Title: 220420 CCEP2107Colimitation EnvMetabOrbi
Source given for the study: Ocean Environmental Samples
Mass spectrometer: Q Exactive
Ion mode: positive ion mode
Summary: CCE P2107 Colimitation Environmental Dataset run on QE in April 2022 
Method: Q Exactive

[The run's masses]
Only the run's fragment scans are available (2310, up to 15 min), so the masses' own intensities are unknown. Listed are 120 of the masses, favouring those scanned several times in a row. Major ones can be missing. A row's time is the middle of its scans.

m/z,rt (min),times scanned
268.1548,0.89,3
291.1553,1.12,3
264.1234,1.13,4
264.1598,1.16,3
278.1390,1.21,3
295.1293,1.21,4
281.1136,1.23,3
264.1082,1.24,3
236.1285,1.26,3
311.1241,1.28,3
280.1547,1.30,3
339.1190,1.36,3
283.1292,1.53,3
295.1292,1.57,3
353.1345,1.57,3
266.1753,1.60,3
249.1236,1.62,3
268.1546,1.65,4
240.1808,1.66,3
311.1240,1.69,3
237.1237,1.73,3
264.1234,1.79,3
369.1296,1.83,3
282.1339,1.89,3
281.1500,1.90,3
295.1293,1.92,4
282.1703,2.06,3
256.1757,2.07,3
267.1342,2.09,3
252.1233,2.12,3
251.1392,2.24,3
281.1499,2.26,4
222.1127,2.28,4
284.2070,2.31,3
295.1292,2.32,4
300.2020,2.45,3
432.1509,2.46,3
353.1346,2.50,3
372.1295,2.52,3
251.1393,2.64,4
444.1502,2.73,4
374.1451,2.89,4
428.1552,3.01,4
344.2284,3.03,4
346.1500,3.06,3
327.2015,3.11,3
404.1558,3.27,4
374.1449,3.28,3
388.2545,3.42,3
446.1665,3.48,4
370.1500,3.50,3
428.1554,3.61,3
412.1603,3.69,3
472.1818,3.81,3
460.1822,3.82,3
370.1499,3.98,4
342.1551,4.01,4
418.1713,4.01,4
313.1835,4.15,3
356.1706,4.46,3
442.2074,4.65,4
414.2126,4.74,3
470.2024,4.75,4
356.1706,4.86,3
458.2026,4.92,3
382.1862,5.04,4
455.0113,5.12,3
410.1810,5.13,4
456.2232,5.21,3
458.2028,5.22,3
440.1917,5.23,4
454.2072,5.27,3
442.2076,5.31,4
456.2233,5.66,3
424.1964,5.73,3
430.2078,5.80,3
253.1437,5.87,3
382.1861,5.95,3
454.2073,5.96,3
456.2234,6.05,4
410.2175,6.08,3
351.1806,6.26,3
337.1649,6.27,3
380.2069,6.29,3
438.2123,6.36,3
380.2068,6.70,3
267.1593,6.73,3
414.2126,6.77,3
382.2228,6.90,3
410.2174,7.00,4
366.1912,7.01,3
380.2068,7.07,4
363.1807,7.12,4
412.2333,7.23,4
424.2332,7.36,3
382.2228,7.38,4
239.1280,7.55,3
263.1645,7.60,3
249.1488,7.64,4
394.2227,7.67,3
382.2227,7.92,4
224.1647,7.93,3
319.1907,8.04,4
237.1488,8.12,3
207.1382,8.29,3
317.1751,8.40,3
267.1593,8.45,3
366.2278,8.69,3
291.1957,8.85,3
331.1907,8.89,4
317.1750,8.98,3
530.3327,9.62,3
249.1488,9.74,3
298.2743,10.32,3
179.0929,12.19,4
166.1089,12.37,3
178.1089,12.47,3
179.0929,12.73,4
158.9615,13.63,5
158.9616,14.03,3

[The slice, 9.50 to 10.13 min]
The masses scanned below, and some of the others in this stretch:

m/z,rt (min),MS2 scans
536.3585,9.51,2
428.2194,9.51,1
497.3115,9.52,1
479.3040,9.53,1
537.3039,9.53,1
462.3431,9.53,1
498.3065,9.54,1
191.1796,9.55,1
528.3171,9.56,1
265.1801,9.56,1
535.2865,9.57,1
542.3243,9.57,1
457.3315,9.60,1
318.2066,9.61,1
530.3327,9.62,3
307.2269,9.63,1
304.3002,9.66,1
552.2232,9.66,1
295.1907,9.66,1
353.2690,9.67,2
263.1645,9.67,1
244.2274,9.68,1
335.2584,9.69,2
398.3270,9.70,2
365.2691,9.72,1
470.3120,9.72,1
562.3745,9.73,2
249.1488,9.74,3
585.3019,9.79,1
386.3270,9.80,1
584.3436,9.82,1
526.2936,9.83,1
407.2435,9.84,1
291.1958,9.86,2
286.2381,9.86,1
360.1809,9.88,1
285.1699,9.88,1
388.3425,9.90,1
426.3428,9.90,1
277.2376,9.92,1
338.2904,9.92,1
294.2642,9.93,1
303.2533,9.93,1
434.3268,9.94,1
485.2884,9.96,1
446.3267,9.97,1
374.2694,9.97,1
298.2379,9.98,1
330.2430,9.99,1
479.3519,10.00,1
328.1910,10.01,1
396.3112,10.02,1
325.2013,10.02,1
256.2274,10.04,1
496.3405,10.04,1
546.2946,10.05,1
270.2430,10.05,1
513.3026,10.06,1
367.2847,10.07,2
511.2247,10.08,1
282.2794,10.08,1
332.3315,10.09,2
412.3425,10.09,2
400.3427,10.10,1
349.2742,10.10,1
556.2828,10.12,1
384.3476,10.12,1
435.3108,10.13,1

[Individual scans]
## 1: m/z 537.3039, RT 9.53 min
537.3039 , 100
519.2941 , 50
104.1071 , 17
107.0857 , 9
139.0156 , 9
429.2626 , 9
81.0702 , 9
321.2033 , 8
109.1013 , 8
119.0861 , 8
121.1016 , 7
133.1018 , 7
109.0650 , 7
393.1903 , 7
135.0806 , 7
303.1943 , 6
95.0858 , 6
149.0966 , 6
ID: Likely formula C27H46O9 ([M+Na]+, ion C27H46NaO9+). Confidence 0.97.
Assigned peaks: 81.0702: C6H9+; 95.0858: C7H11+; 107.0857: C8H11+; 109.0650: C7H9O+; 109.1013: C8H13+; 119.0861: C9H11+; 149.0966: C10H13O+; 303.1943: C17H28NaO3+; 321.2033: C17H30NaO4+; 393.1903: C19H30NaO7+; 519.2941: C27H44NaO8+; 537.3039: C27H46NaO9+ precursor

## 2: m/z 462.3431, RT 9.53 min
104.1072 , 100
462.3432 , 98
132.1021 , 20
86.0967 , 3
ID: Composition C24H48NO7+; not identified further. Confidence 0.90.
Assigned peaks: 104.1072: C5H14NO+; 132.1021: C6H14NO2+; 462.3432: C24H48NO7+ precursor

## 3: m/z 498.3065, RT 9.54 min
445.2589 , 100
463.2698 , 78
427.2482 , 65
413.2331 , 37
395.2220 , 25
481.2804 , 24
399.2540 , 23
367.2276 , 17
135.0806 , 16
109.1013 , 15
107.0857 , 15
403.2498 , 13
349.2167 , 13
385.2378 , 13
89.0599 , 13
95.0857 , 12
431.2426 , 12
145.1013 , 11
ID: Composition C26H44NO8+; not identified further. Confidence 1.00.
Assigned peaks: 89.0599: C4H9O2+; 95.0857: C7H11+; 107.0857: C8H11+; 109.1013: C8H13+; 349.2167: C24H29O2+; 367.2276: C24H31O3+; 385.2378: C24H33O4+; 395.2220: C25H31O4+; 399.2540: C25H35O4+; 403.2498: C24H35O5+; 413.2331: C25H33O5+; 427.2482: C26H35O5+; 431.2426: C25H35O6+; 445.2589: C26H37O6+; 463.2698: C26H39O7+; 481.2804: C26H41O8+

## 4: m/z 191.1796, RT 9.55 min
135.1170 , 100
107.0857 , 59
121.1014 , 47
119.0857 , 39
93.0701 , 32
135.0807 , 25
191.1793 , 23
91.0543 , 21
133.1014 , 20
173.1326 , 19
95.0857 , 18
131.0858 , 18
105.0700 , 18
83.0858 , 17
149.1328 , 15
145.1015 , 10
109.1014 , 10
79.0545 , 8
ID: Composition C14H23+; not identified further. Confidence 1.00.
Assigned peaks: 79.0545: C6H7+; 83.0858: C6H11+; 91.0543: C7H7+; 93.0701: C7H9+; 95.0857: C7H11+; 105.0700: C8H9+; 107.0857: C8H11+; 109.1014: C8H13+; 119.0857: C9H11+; 135.1170: C10H15+; 149.1328: C11H17+; 191.1793: C14H23+ precursor

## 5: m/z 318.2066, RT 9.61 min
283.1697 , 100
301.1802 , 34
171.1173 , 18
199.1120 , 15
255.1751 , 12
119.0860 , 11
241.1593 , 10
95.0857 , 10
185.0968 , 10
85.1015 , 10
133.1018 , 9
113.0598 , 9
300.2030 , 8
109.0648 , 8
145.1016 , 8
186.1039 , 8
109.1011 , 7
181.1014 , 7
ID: Composition C19H28NO3+; not identified further. Confidence 1.00.
Assigned peaks: 85.1015: C6H13+; 95.0857: C7H11+; 109.0648: C7H9O+; 109.1011: C8H13+; 113.0598: C6H9O2+; 119.0860: C9H11+; 171.1173: C13H15+; 185.0968: C13H13O+; 199.1120: C14H15O+; 241.1593: C17H21O+; 255.1751: C18H23O+; 283.1697: C19H23O2+; 301.1802: C19H25O3+

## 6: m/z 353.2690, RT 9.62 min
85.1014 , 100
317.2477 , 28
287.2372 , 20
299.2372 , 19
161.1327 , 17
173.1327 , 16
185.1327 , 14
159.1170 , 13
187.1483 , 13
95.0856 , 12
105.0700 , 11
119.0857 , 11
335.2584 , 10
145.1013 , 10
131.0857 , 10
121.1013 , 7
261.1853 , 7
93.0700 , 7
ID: Composition C21H37O4+; not identified further. Confidence 0.97.
Assigned peaks: 85.1014: C6H13+; 93.0700: C7H9+; 95.0856: C7H11+; 105.0700: C8H9+; 119.0857: C9H11+; 131.0857: C10H11+; 159.1170: C12H15+; 161.1327: C12H17+; 173.1327: C13H17+; 185.1327: C14H17+; 187.1483: C14H19+; 287.2372: C20H31O+; 299.2372: C21H31O+; 317.2477: C21H33O2+; 335.2584: C21H35O3+

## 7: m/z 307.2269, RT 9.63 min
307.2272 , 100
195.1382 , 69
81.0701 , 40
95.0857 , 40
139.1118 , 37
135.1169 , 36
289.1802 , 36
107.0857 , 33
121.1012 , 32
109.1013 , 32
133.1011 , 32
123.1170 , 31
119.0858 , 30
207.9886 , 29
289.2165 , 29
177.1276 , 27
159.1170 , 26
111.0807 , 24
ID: Composition C19H31O3+; not identified further. Confidence 0.99.
Assigned peaks: 81.0701: C6H9+; 95.0857: C7H11+; 107.0857: C8H11+; 109.1013: C8H13+; 111.0807: C7H11O+; 119.0858: C9H11+; 123.1170: C9H15+; 135.1169: C10H15+; 139.1118: C9H15O+; 159.1170: C12H15+; 177.1276: C12H17O+; 195.1382: C12H19O2+; 289.2165: C19H29O2+; 307.2272: C19H31O3+ precursor

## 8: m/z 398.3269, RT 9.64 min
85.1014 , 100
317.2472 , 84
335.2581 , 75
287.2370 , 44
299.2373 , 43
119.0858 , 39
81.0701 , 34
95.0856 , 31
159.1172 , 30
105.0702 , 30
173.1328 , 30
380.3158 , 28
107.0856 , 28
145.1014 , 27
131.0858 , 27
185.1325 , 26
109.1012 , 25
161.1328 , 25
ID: Tentative composition C23H44NO4+. Confidence 0.84.
Assigned peaks: 81.0701: C6H9+; 85.1014: C6H13+; 95.0856: C7H11+; 105.0702: C8H9+; 107.0856: C8H11+; 109.1012: C8H13+; 119.0858: C9H11+; 131.0858: C10H11+; 159.1172: C12H15+; 161.1328: C12H17+; 173.1328: C13H17+; 185.1325: C14H17+; 287.2370: C20H31O+; 299.2373: C21H31O+; 317.2472: C21H33O2+; 335.2581: C21H35O3+; 380.3158: C23H42NO3+

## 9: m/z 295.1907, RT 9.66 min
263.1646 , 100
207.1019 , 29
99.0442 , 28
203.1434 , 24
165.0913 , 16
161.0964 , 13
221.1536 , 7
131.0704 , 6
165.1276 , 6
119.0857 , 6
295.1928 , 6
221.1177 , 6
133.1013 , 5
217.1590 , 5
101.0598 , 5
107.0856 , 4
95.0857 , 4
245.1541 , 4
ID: Likely formula C17H26O4 ([M+H]+, ion C17H27O4+). Confidence 0.94.
Assigned peaks: 95.0857: C7H11+; 99.0442: C5H7O2+; 101.0598: C5H9O2+; 107.0856: C8H11+; 119.0857: C9H11+; 131.0704: C6H11O3+; 161.0964: C11H13O+; 165.0913: C10H13O2+; 165.1276: C11H17O+; 203.1434: C14H19O+; 207.1019: C12H15O3+; 217.1590: C15H21O+; 221.1177: C13H17O3+; 221.1536: C14H21O2+; 245.1541: C16H21O2+; 263.1646: C16H23O3+; 295.1928: C17H27O4+ precursor

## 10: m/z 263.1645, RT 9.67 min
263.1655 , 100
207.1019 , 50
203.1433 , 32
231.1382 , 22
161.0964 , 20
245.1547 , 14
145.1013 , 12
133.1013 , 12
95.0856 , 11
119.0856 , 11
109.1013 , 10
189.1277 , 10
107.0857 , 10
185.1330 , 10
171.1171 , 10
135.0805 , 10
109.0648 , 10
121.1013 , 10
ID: Composition C16H23O3+; not identified further. Confidence 1.00.
Assigned peaks: 95.0856: C7H11+; 107.0857: C8H11+; 109.0648: C7H9O+; 109.1013: C8H13+; 119.0856: C9H11+; 161.0964: C11H13O+; 171.1171: C13H15+; 185.1330: C14H17+; 189.1277: C13H17O+; 203.1433: C14H19O+; 207.1019: C12H15O3+; 231.1382: C15H19O2+; 245.1547: C16H21O2+; 263.1655: C16H23O3+ precursor

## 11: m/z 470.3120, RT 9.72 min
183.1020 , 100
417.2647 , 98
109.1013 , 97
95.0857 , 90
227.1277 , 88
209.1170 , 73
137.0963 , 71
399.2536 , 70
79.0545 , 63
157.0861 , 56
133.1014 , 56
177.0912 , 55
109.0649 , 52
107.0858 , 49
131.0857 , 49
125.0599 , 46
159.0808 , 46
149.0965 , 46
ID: Composition C25H44NO7+; not identified further. Confidence 1.00.
Assigned peaks: 79.0545: C6H7+; 95.0857: C7H11+; 107.0858: C8H11+; 109.0649: C7H9O+; 109.1013: C8H13+; 125.0599: C7H9O2+; 131.0857: C10H11+; 137.0963: C9H13O+; 149.0965: C10H13O+; 157.0861: C8H13O3+; 159.0808: C11H11O+; 177.0912: C11H13O2+; 183.1020: C10H15O3+; 209.1170: C12H17O3+; 227.1277: C12H19O4+; 399.2536: C25H35O4+; 417.2647: C25H37O5+

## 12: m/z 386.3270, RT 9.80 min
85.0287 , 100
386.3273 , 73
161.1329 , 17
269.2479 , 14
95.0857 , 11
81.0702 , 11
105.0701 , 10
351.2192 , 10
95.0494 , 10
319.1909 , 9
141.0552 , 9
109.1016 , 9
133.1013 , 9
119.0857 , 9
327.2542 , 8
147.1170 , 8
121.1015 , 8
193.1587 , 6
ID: acylcarnitine; CAR 15:0; C22H43NO4; [M+H]+.
Assigned peaks: 81.0702: C6H9+; 85.0287: C4H5O2+; 95.0494: C6H7O+; 95.0857: C7H11+; 105.0701: C8H9+; 109.1016: C8H13+; 119.0857: C9H11+; 141.0552: C7H9O3+; 147.1170: C11H15+; 161.1329: C12H17+; 193.1587: C13H21O+; 269.2479: C17H33O2+; 327.2542: C19H35O4+; 386.3273: C22H44NO4+ precursor

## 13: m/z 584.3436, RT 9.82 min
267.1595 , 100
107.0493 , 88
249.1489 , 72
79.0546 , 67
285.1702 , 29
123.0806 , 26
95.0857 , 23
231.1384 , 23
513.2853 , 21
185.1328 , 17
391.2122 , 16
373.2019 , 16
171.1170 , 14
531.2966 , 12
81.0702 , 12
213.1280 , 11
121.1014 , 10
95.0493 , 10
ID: Likely formula C30H46O10 ([M+NH4]+, ion C30H50NO10+). Confidence 0.98.
Assigned peaks: 79.0546: C6H7+; 81.0702: C6H9+; 95.0493: C6H7O+; 95.0857: C7H11+; 107.0493: C7H7O+; 123.0806: C8H11O+; 171.1170: C13H15+; 185.1328: C14H17+; 213.1280: C15H17O+; 231.1384: C15H19O2+; 249.1489: C15H21O3+; 267.1595: C15H23O4+; 285.1702: C15H25O5+; 391.2122: C22H31O6+; 513.2853: C30H41O7+; 531.2966: C30H43O8+

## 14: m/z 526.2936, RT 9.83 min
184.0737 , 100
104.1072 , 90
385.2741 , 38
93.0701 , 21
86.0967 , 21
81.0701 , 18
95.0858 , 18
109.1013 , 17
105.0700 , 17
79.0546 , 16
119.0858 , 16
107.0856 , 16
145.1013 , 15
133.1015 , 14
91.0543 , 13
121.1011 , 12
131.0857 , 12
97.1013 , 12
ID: Composition C27H45NO7P+; not identified further. Confidence 0.99. Class: Glycerophospholipids.
Assigned peaks: 79.0546: C6H7+; 81.0701: C6H9+; 86.0967: C5H12N+; 91.0543: C7H7+; 93.0701: C7H9+; 95.0858: C7H11+; 97.1013: C7H13+; 104.1072: C5H14NO+; 105.0700: C8H9+; 107.0856: C8H11+; 109.1013: C8H13+; 119.0858: C9H11+; 131.0857: C10H11+; 184.0737: C5H15NO4P+; 385.2741: C25H37O3+

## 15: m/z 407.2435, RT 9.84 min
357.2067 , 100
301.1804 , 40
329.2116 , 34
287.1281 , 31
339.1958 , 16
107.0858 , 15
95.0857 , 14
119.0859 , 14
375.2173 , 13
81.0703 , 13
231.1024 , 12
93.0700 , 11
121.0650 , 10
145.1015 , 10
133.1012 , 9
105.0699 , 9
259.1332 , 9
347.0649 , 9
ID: Likely formula C23H34O6 ([M+H]+, ion C23H35O6+). Confidence 0.90.
Assigned peaks: 81.0703: C6H9+; 93.0700: C7H9+; 95.0857: C7H11+; 105.0699: C8H9+; 107.0858: C8H11+; 119.0859: C9H11+; 121.0650: C8H9O+; 231.1024: C14H15O3+; 259.1332: C16H19O3+; 301.1804: C19H25O3+; 329.2116: C21H29O3+; 339.1958: C22H27O3+; 357.2067: C22H29O4+; 375.2173: C22H31O5+

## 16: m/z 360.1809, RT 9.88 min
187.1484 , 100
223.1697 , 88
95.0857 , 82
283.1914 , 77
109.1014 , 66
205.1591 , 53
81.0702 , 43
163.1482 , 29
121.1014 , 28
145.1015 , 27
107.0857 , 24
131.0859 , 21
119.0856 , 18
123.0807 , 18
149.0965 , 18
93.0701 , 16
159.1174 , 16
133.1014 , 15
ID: Composition C20H26NO5+; not identified further. Confidence 0.91.
Assigned peaks: 81.0702: C6H9+; 93.0701: C7H9+; 95.0857: C7H11+; 107.0857: C8H11+; 109.1014: C8H13+; 119.0856: C9H11+; 123.0807: C8H11O+; 131.0859: C10H11+; 149.0965: C10H13O+; 159.1174: C12H15+; 163.1482: C12H19+; 187.1484: C14H19+; 205.1591: C14H21O+; 223.1697: C14H23O2+

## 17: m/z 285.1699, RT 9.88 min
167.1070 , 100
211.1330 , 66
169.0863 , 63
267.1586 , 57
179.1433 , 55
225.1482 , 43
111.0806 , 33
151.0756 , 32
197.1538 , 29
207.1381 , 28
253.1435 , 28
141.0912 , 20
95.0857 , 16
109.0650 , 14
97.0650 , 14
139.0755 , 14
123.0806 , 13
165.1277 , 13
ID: Composition C15H25O5+; not identified further. Confidence 0.99.
Assigned peaks: 95.0857: C7H11+; 97.0650: C6H9O+; 109.0650: C7H9O+; 111.0806: C7H11O+; 123.0806: C8H11O+; 139.0755: C8H11O2+; 141.0912: C8H13O2+; 151.0756: C9H11O2+; 165.1277: C11H17O+; 167.1070: C10H15O2+; 169.0863: C9H13O3+; 179.1433: C12H19O+; 197.1538: C12H21O2+; 207.1381: C13H19O2+; 211.1330: C12H19O3+; 225.1482: C13H21O3+; 253.1435: C14H21O4+; 267.1586: C15H23O4+

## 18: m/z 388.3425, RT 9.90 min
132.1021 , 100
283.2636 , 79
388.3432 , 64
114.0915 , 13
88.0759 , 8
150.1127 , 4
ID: Composition C22H46NO4+; not identified further. Confidence 1.00. Class: Fatty Acyls.
Assigned peaks: 88.0759: C4H10NO+; 114.0915: C6H12NO+; 132.1021: C6H14NO2+; 283.2636: C18H35O2+; 388.3432: C22H46NO4+ precursor

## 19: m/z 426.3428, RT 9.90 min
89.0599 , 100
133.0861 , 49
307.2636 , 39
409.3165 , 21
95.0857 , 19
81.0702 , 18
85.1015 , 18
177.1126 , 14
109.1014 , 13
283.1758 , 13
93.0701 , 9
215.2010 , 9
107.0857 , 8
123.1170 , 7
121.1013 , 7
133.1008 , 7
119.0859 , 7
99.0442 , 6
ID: Likely formula C21H44O7 ([M+NH4]+, ion C21H48NO7+). Confidence 0.96. Class: Organooxygen compounds.
Candidates for C21H44O7 [M+NH4]+, with the chance of each: CCCCCCCCCOCCOCCOCCOCCOCCOCCO: 49%; none of these: 51%
Assigned peaks: 81.0702: C6H9+; 85.1015: C6H13+; 89.0599: C4H9O2+; 93.0701: C7H9+; 95.0857: C7H11+; 99.0442: C5H7O2+; 107.0857: C8H11+; 109.1014: C8H13+; 119.0859: C9H11+; 123.1170: C9H15+; 177.1126: C8H17O4+; 215.2010: C13H27O2+; 283.1758: C12H27O7+; 307.2636: C20H35O2+; 409.3165: C21H45O7+

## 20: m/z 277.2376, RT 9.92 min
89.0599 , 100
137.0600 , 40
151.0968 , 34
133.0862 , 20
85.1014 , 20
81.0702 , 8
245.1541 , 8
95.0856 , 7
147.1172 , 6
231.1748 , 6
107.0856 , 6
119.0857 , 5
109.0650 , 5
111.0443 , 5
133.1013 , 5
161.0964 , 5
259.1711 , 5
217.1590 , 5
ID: Likely formula C15H32O4 ([M+H]+, ion C15H33O4+). Confidence 0.98.
Candidates for C15H32O4 [M+H]+, with the chance of each: 2-[2-(2-nonoxyethoxy)ethoxy]ethanol, CCCCCCCCCOCCOCCOCCO: 44%; none of these: 56%
Assigned peaks: 81.0702: C6H9+; 85.1014: C6H13+; 95.0856: C7H11+; 107.0856: C8H11+; 109.0650: C7H9O+; 119.0857: C9H11+; 147.1172: C11H15+; 151.0968: C6H15O4+

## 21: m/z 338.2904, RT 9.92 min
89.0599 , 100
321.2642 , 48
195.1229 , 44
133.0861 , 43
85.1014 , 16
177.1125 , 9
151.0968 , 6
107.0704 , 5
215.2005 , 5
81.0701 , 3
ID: Likely formula C17H36O5 ([M+NH4]+, ion C17H40NO5+). Confidence 0.98. Class: Organooxygen compounds.
Candidates for C17H36O5 [M+NH4]+, with the chance of each: 2-[2-[2-(2-nonoxyethoxy)ethoxy]ethoxy]ethanol, CCCCCCCCCOCCOCCOCCOCCO: 34%; 2-[2-[2-[2-(7-methyloctoxy)ethoxy]ethoxy]ethoxy]ethanol, CC(C)CCCCCCOCCOCCOCCOCCO: 6%; none of these: 60%
Assigned peaks: 85.1014: C6H13+; 107.0704: C4H11O3+; 151.0968: C6H15O4+; 195.1229: C8H19O5+; 321.2642: C17H37O5+

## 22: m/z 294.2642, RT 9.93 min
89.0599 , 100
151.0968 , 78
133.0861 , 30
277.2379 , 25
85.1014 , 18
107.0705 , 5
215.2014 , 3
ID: Comes out with scan 20, and together they fit one molecule, C15H32O4, as [M+H]+ there and [M+NH4]+ here. So this ion is probably C15H36NO4+.
Candidates for C15H32O4 [M+NH4]+, with the chance of each: 2-[2-(2-nonoxyethoxy)ethoxy]ethanol, CCCCCCCCCOCCOCCOCCO: 45%; 2-[2-[2-(7-methyloctoxy)ethoxy]ethoxy]ethanol, CC(C)CCCCCCOCCOCCOCCO: 4%; none of these: 51%
Assigned peaks: 85.1014: C6H13+; 107.0705: C4H11O3+; 151.0968: C6H15O4+; 277.2379: C15H33O4+

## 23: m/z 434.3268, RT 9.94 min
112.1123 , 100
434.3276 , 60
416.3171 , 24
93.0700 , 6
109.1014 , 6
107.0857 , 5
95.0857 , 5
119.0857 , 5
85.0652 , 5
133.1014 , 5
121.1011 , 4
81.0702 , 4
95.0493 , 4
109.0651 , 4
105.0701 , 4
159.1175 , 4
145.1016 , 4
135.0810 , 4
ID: Composition C26H44NO4+; not identified further. Confidence 1.00.
Assigned peaks: 81.0702: C6H9+; 85.0652: C5H9O+; 93.0700: C7H9+; 95.0857: C7H11+; 107.0857: C8H11+; 109.1014: C8H13+; 112.1123: C7H14N+; 119.0857: C9H11+; 416.3171: C26H42NO3+; 434.3276: C26H44NO4+ precursor

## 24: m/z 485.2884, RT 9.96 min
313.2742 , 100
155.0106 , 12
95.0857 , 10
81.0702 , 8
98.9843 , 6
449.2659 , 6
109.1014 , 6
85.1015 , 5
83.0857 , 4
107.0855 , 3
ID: Tentatively the lipid LPG 16:0 (C22H45O9P, [M+H]+). Confidence 0.69.
Assigned peaks: 81.0702: C6H9+; 83.0857: C6H11+; 85.1015: C6H13+; 95.0857: C7H11+; 98.9843: H4O4P+; 109.1014: C8H13+; 155.0106: C3H8O5P+; 313.2742: C19H37O3+; 449.2659: C22H42O7P+

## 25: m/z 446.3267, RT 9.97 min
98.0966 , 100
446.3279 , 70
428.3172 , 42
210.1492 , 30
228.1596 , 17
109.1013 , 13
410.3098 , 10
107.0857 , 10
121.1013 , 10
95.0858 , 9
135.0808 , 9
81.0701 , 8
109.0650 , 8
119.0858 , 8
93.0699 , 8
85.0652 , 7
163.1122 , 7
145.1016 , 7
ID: Composition C27H44NO4+; not identified further. Confidence 0.99.
Assigned peaks: 81.0701: C6H9+; 85.0652: C5H9O+; 93.0699: C7H9+; 95.0858: C7H11+; 98.0966: C6H12N+; 107.0857: C8H11+; 109.0650: C7H9O+; 109.1013: C8H13+; 119.0858: C9H11+; 163.1122: C11H15O+; 210.1492: C12H20NO2+; 228.1596: C12H22NO3+; 428.3172: C27H42NO3+; 446.3279: C27H44NO4+ precursor

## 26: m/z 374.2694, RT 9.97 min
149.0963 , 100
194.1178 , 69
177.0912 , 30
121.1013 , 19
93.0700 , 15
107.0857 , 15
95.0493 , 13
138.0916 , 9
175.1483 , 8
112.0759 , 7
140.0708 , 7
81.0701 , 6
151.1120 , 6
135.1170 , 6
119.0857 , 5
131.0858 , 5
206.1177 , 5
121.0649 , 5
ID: Composition C23H36NO3+; not identified further. Confidence 0.99.
Assigned peaks: 81.0701: C6H9+; 93.0700: C7H9+; 95.0493: C6H7O+; 107.0857: C8H11+; 112.0759: C6H10NO+; 119.0857: C9H11+; 121.0649: C8H9O+; 131.0858: C10H11+; 135.1170: C10H15+; 138.0916: C8H12NO+; 140.0708: C7H10NO2+; 149.0963: C10H13O+; 151.1120: C10H15O+; 175.1483: C13H19+; 177.0912: C11H13O2+; 194.1178: C11H16NO2+; 206.1177: C12H16NO2+

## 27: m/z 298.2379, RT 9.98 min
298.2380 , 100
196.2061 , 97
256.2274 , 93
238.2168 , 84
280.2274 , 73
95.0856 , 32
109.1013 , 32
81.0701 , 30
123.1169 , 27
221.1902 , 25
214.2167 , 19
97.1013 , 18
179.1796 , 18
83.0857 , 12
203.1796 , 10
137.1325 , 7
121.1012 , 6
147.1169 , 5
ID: Composition C17H32NO3+; not identified further. Confidence 1.00.
Assigned peaks: 81.0701: C6H9+; 83.0857: C6H11+; 95.0856: C7H11+; 97.1013: C7H13+; 109.1013: C8H13+; 123.1169: C9H15+; 137.1325: C10H17+; 147.1169: C11H15+; 179.1796: C13H23+; 196.2061: C13H26N+; 203.1796: C15H23+; 214.2167: C13H28NO+; 221.1902: C15H25O+; 238.2168: C15H28NO+; 256.2274: C15H30NO2+; 280.2274: C17H30NO2+; 298.2380: C17H32NO3+ precursor

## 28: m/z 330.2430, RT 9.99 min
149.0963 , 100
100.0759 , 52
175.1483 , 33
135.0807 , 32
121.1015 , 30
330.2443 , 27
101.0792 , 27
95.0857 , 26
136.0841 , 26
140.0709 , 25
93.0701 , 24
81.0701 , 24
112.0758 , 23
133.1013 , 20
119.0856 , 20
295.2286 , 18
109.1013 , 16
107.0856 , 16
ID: Likely formula C21H31NO2 ([M+H]+, ion C21H32NO2+). Confidence 0.86.
Assigned peaks: 81.0701: C6H9+; 93.0701: C7H9+; 95.0857: C7H11+; 100.0759: C5H10NO+; 107.0856: C8H11+; 109.1013: C8H13+; 112.0758: C6H10NO+; 119.0856: C9H11+; 140.0709: C7H10NO2+; 149.0963: C10H13O+; 175.1483: C13H19+; 330.2443: C21H32NO2+ precursor

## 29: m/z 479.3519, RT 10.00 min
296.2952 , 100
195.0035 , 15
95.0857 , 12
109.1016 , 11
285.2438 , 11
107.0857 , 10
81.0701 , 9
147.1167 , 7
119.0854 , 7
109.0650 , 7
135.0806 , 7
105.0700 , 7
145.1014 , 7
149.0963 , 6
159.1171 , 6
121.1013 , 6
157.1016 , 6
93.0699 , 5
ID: Small ions: 159.1171 C12H15+, 157.1016 C12H13+, 149.0963 C10H13O+, 147.1167 C11H15+, 119.0854 C9H11+, 109.1016 C8H13+, 109.0650 C7H9O+, 107.0857 C8H11+, 105.0700 C8H9+, 95.0857 C7H11+, 93.0699 C7H9+, 81.0701 C6H9+. Ranked ion formulas (unconfirmed): C24H51N2O5S+, score 0.13.

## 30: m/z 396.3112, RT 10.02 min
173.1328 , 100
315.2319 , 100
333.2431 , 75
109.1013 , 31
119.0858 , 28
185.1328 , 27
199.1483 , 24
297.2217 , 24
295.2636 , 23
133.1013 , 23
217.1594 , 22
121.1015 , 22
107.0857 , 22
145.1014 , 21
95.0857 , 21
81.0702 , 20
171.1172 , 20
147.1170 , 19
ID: Likely formula C23H38O4 ([M+NH4]+, ion C23H42NO4+). Confidence 0.86.
Assigned peaks: 81.0702: C6H9+; 95.0857: C7H11+; 107.0857: C8H11+; 109.1013: C8H13+; 119.0858: C9H11+; 147.1170: C11H15+; 171.1172: C13H15+; 173.1328: C13H17+; 185.1328: C14H17+; 199.1483: C15H19+; 217.1594: C15H21O+; 295.2636: C19H35O2+; 297.2217: C21H29O+; 315.2319: C21H31O2+; 333.2431: C21H33O3+

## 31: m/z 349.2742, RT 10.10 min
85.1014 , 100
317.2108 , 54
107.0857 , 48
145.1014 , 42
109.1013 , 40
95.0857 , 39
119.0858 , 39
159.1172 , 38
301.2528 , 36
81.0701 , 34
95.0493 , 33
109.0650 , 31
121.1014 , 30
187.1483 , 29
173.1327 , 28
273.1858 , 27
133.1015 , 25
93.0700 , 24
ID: Likely formula C22H36O3 ([M+H]+, ion C22H37O3+). Confidence 0.83.
Assigned peaks: 81.0701: C6H9+; 85.1014: C6H13+; 93.0700: C7H9+; 95.0493: C6H7O+; 95.0857: C7H11+; 107.0857: C8H11+; 109.0650: C7H9O+; 109.1013: C8H13+; 119.0858: C9H11+; 159.1172: C12H15+; 173.1327: C13H17+; 187.1483: C14H19+; 301.2528: C21H33O+

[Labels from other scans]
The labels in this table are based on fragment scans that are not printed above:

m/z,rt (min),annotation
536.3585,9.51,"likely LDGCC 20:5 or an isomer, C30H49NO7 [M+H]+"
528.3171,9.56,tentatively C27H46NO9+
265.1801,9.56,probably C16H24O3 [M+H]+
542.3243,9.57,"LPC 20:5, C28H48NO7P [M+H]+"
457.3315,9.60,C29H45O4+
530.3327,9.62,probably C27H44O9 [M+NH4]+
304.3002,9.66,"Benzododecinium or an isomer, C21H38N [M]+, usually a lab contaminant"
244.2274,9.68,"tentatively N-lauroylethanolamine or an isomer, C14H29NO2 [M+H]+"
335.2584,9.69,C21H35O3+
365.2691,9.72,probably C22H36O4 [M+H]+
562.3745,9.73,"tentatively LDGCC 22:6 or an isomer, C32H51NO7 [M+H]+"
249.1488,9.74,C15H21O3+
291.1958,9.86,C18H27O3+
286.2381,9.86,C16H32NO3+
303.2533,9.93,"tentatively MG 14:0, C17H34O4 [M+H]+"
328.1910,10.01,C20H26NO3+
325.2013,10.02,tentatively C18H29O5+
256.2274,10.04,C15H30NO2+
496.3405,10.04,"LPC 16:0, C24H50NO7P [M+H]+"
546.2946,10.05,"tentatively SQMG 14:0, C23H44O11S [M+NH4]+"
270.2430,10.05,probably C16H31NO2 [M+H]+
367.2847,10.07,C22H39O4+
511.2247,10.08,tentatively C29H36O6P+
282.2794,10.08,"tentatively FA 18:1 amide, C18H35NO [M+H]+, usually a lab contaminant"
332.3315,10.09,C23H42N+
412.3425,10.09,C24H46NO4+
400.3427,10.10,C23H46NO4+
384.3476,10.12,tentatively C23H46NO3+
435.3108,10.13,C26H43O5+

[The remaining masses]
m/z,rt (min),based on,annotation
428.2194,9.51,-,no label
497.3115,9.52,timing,probably [M+H-H2O]+ of the molecule that gives 537.3039 (C27H46O9)
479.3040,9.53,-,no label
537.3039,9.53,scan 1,probably C27H46O9 [M+Na]+
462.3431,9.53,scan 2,C24H48NO7+
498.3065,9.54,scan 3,C26H44NO8+
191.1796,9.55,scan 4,C14H23+
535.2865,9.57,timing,probably [M+Na]+ of the molecule that gives 530.3327 (C27H44O9)
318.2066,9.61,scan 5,C19H28NO3+
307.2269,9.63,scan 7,C19H31O3+
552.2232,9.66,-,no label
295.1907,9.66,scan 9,probably C17H26O4 [M+H]+
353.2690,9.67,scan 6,C21H37O4+
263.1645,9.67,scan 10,C16H23O3+
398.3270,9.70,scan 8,tentatively C23H44NO4+
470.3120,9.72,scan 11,C25H44NO7+
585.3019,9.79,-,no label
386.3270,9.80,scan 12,"CAR 15:0, C22H43NO4 [M+H]+"
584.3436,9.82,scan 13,probably C30H46O10 [M+NH4]+
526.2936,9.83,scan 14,C27H45NO7P+
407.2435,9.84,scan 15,probably C23H34O6 [M+H]+
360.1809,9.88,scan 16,C20H26NO5+
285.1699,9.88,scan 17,C15H25O5+
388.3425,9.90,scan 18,C22H46NO4+
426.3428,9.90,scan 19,probably C21H44O7 [M+NH4]+
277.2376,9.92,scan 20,probably C15H32O4 [M+H]+
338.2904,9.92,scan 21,probably C17H36O5 [M+NH4]+
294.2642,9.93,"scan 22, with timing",probably [M+NH4]+ of the molecule that gives 277.2376 (C15H32O4)
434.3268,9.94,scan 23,C26H44NO4+
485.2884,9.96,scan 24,"tentatively LPG 16:0, C22H45O9P [M+H]+"
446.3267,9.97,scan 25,C27H44NO4+
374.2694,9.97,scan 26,C23H36NO3+
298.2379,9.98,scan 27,C17H32NO3+
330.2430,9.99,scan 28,probably C21H31NO2 [M+H]+
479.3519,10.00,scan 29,no label
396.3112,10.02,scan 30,probably C23H38O4 [M+NH4]+
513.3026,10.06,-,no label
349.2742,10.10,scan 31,probably C22H36O3 [M+H]+
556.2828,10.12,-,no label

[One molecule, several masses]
- At 9.53 min, 2 masses probably come from one molecule, C27H46O9: 537.3039 [M+Na]+ and 497.3115 [M+H-H2O]+.
- At 9.62 min, 2 masses probably come from one molecule, C27H44O9: 530.3327 [M+NH4]+ and 535.2865 [M+Na]+.
- At 9.92 min, 2 masses probably come from one molecule, C15H32O4: 277.2376 [M+H]+ and 294.2642 [M+NH4]+.